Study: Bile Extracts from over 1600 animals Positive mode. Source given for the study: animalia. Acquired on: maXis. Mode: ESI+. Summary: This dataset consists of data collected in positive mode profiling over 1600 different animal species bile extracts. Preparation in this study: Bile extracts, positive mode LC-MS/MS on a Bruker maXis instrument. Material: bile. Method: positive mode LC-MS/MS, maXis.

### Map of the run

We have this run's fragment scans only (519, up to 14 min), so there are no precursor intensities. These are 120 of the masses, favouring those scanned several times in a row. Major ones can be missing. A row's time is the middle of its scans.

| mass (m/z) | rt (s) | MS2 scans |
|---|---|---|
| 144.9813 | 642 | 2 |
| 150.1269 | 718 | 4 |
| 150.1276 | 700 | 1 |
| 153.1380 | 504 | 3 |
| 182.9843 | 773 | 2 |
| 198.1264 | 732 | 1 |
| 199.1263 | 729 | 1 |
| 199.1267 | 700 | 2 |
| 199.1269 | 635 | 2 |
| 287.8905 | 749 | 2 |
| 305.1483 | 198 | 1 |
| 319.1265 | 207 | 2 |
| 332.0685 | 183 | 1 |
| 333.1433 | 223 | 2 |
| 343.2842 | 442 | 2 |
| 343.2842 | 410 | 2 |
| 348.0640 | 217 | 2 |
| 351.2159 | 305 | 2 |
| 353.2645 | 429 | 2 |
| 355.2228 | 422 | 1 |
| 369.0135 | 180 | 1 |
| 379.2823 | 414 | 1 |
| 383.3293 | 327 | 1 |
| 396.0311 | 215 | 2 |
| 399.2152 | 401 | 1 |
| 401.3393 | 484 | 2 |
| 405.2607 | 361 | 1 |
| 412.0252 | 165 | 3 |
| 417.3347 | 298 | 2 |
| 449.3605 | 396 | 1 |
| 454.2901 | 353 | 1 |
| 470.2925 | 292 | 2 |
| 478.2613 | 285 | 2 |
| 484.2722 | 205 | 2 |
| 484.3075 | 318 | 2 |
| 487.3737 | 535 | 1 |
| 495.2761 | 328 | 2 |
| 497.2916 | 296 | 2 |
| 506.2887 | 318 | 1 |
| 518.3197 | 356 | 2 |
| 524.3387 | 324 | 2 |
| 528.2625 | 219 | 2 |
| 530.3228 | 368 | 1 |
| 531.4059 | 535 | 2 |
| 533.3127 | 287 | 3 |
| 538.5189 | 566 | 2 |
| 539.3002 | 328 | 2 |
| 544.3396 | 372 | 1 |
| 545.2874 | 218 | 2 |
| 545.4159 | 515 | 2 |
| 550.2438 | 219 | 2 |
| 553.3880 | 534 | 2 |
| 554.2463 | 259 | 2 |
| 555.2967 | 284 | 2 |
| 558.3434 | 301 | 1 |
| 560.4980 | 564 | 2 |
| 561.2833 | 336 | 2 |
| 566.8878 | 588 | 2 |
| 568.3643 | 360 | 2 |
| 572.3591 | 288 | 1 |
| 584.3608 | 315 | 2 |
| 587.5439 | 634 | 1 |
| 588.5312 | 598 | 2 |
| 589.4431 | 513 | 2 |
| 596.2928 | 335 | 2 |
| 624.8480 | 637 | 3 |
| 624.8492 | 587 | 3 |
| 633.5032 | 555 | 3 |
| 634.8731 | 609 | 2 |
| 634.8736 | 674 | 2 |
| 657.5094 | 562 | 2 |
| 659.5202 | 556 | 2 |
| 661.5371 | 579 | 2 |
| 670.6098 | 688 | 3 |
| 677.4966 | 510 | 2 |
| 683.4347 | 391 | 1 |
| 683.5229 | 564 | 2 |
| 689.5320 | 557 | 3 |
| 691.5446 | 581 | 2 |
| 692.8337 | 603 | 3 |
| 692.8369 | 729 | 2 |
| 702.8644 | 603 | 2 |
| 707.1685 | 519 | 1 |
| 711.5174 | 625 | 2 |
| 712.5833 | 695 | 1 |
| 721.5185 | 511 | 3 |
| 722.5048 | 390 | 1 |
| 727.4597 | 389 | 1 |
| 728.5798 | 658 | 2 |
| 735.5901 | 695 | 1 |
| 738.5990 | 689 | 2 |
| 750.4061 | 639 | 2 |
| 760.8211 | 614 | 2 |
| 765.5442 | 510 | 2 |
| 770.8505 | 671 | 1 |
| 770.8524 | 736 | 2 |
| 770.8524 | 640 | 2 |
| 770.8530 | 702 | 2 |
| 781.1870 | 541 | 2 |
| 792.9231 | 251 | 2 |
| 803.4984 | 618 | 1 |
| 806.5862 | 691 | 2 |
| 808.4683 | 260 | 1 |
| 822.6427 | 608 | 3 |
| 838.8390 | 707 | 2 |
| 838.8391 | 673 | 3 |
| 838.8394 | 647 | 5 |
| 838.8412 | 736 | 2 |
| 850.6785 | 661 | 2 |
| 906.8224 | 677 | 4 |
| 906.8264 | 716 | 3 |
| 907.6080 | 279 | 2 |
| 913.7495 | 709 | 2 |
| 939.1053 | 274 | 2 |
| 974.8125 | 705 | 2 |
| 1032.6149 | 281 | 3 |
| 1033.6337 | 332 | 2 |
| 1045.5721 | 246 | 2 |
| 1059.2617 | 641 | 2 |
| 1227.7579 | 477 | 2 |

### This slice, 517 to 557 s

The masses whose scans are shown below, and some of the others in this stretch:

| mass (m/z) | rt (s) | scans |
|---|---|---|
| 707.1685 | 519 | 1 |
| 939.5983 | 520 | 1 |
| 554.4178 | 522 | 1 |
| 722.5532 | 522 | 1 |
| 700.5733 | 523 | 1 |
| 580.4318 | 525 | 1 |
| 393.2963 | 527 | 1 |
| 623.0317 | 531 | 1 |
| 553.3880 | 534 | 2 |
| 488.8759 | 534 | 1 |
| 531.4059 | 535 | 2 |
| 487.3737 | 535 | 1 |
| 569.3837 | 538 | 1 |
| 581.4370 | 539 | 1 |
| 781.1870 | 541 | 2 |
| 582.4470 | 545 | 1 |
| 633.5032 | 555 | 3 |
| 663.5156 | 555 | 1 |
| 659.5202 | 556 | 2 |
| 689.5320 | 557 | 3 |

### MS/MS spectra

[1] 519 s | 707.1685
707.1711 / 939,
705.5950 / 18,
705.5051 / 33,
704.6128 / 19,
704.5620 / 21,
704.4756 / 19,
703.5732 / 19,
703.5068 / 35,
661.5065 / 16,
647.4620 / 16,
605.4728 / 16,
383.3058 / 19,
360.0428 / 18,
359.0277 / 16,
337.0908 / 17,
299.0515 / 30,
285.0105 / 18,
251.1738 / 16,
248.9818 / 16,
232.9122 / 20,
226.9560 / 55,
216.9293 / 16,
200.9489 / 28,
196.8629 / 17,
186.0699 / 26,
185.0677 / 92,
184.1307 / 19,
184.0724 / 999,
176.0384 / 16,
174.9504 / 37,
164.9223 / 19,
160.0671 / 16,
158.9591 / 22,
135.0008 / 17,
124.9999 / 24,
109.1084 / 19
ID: Likely siloxane background ion. A better scan would help confirm this. Estimated probability 0.92.

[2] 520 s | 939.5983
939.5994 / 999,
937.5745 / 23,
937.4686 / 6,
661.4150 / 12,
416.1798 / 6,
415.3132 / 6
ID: Ion formula probably C51H88O13P+. A better scan would help confirm this.

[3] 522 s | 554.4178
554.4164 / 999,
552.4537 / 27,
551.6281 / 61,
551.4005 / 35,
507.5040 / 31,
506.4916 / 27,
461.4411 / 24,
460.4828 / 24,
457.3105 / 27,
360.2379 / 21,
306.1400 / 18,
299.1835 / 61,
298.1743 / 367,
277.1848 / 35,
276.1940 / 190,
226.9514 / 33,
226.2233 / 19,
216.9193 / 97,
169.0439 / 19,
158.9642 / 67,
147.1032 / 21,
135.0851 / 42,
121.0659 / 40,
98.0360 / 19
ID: Ion C33H57NNaO4+, likely [M+Na]+ of C33H57NO4; structure open. This ion alone may not settle the call. Estimated probability 0.85.
Peaks: 554.4164: C33H57NNaO4+ (precursor) | 298.1743: C17H25NNaO2+ | 121.0659: C8H9O+

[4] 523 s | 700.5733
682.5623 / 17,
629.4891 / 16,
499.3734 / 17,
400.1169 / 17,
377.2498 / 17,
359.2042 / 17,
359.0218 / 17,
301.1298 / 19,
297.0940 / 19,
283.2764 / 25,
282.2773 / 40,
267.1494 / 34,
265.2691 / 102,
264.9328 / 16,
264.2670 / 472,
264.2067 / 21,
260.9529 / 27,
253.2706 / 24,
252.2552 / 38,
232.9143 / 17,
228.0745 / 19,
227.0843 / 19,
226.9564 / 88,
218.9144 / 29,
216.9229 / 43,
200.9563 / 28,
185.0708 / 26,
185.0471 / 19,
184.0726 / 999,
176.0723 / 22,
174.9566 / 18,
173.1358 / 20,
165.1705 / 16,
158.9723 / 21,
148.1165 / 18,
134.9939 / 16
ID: Level 3: HexCer 18:1;O2/16:0 | C40H77NO8 | [M+H]+. Double-bond positions are not determined.
Peaks: 264.2670: C18H34N+

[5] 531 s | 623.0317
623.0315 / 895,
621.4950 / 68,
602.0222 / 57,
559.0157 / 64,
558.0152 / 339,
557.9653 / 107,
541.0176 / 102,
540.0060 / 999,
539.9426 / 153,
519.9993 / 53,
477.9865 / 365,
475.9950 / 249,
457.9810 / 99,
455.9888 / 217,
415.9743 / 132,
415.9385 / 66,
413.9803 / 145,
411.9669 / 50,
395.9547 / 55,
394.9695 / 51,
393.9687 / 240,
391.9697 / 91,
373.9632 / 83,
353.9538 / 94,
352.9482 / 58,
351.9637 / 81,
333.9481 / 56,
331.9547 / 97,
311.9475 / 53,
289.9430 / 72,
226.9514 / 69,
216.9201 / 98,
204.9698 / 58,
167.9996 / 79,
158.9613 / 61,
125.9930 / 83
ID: No formula scored well. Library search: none.

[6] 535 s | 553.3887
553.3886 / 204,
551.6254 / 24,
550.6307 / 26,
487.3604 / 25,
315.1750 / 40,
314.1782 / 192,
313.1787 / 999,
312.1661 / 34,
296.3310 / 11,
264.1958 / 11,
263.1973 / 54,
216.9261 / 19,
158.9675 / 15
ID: Ion C30H58NaO5S+, likely [M+Na]+ of C30H58O5S; structure open. Estimated probability 0.71.
Peaks: 553.3886: C30H58NaO5S+ (precursor) | 313.1787: C15H30NaO3S+
Possible structures for C30H58O5S [M+Na]+ (probability): Didodecyl 3,3'-sulphinylbispropionate, CCCCCCCCCCCCOC(=O)CC[S+]([O-])CCC(=O)OCCCCCCCCCCCC 0.37 | something else 0.63

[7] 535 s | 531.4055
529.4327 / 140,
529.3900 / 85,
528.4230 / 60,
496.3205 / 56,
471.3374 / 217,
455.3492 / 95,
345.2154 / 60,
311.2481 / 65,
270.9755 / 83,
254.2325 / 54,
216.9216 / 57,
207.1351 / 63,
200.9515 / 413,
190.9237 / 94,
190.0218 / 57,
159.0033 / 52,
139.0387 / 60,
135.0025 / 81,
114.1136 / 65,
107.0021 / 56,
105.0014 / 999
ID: Comes out with scan 6, and the two masses fit one molecule, C30H58O5S, as [M+Na]+ there and [M+H]+ here. The ion is then C30H59O5S+.
Peaks: 139.0387: C7H7O3+ | 105.0014: C3H5O2S+
Possible structures for C30H58O5S [M+H]+ (probability): Didodecyl 3,3'-sulphinylbispropionate, CCCCCCCCCCCCOC(=O)CC[S+]([O-])CCC(=O)OCCCCCCCCCCCC 0.18 | something else 0.82

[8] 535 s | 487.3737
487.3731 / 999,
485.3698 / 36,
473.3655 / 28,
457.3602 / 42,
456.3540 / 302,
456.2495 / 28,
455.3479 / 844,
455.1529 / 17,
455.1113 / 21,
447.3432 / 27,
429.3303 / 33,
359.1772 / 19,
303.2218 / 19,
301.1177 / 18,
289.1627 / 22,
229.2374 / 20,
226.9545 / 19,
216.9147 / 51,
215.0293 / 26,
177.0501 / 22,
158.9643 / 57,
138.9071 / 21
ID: Neutral losses: CH4O to 455.3479. Candidate ion formulas, none certain: C26H51N2O6+, score 0.12. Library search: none.

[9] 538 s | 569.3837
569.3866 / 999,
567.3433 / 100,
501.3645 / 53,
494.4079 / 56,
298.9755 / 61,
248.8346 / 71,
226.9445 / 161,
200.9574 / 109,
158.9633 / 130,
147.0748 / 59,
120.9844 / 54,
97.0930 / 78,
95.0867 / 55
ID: Ion formula probably C33H54NaO6+. This ion alone may not settle the call.

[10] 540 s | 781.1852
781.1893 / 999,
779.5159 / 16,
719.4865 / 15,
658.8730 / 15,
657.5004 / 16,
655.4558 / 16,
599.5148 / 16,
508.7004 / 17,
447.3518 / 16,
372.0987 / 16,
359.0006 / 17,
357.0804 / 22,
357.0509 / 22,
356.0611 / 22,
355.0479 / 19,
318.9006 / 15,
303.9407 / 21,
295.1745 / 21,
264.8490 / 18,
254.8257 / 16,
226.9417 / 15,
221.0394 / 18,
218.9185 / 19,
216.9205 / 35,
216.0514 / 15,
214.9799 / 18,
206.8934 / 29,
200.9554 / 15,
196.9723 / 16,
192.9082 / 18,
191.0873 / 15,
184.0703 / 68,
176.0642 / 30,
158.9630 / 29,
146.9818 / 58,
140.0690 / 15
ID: Likely siloxane background ion. A better scan would help confirm this. Estimated probability 0.93.

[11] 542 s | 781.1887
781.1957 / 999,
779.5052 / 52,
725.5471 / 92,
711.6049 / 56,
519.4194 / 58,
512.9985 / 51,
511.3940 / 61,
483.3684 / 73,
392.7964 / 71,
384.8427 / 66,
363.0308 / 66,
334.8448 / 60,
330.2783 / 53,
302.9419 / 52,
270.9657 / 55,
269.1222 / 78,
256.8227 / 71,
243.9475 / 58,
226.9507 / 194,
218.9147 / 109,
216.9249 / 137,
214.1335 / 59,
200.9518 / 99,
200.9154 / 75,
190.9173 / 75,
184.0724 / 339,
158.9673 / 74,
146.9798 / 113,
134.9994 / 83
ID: Likely siloxane background ion. A better scan would help confirm this. Estimated probability 0.93.

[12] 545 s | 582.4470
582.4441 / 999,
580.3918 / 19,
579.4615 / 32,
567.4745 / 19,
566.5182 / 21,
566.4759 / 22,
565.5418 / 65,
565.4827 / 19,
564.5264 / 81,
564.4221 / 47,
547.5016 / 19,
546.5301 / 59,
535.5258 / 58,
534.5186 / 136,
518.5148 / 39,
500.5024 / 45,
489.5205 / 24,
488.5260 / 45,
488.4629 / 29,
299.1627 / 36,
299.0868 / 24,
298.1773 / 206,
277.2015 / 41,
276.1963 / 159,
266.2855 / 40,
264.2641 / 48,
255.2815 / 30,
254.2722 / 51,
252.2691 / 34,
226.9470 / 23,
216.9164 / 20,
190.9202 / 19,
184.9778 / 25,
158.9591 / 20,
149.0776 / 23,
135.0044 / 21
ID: Ion formula probably C35H61NNaO4+. A better scan would help confirm this.

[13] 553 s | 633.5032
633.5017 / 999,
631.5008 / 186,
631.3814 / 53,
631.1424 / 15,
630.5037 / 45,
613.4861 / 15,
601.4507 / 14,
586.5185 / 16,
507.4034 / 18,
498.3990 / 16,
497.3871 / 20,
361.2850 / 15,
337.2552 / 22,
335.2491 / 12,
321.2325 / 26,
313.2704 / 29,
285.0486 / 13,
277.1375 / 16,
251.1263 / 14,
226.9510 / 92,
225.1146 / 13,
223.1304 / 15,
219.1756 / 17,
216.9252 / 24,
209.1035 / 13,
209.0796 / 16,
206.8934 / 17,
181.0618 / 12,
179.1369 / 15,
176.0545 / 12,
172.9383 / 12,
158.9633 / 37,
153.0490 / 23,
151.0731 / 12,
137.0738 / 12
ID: Ion formula C37H70NaO6+; adduct and structure open. A better scan would help confirm this.

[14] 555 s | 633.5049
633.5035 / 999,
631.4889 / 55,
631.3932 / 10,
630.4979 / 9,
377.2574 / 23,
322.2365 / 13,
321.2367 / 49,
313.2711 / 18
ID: Ion formula C37H70NaO6+; adduct and structure open.

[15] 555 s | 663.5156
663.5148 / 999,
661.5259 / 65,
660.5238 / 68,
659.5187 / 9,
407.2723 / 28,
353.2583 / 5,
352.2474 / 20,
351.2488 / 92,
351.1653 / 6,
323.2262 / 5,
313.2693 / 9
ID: Ion C38H72NaO7+, likely [M+Na]+ of C38H72O7; structure open. A better scan would help confirm this. Estimated probability 0.75.
Peaks: 663.5148: C38H72NaO7+ (precursor) | 407.2723: C22H40NaO5+

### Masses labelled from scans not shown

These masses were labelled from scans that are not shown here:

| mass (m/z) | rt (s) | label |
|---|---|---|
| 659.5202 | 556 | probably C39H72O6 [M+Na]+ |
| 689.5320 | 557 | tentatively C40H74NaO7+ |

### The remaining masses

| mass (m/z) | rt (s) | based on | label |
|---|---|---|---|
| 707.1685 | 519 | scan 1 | probably a siloxane background ion |
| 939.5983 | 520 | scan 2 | tentatively C51H88O13P+ |
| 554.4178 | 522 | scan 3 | probably C33H57NO4 [M+Na]+ |
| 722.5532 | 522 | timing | probably [M+Na]+ of the molecule that gives 700.5733 (HexCer 18:1;O2/16:0) |
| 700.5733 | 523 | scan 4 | HexCer 18:1;O2/16:0, C40H77NO8 [M+H]+ |
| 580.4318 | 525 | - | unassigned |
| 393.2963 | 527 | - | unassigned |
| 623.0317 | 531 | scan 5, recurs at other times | unassigned (perhaps background, or a peak's tail) |
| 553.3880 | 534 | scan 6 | probably C30H58O5S [M+Na]+ |
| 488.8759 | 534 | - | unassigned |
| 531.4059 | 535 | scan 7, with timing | probably [M+H]+ of the molecule that gives 553.3880 (C30H58O5S) |
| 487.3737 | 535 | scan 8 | unassigned |
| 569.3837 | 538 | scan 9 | tentatively C33H54NaO6+ |
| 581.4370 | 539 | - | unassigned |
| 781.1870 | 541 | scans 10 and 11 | probably a siloxane background ion |
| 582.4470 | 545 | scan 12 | tentatively C35H61NNaO4+ |
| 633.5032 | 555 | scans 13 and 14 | probably C37H70NaO6+ |
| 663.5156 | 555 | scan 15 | probably C38H72O7 [M+Na]+ |

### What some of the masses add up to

- At 523 s, 2 masses probably come from one molecule, HexCer 18:1;O2/16:0 (C40H77NO8): 700.5733 [M+H]+ and 722.5532 [M+Na]+.
- At 534 s, 2 masses probably come from one molecule, C30H58O5S: 553.3880 [M+Na]+ and 531.4059 [M+H]+.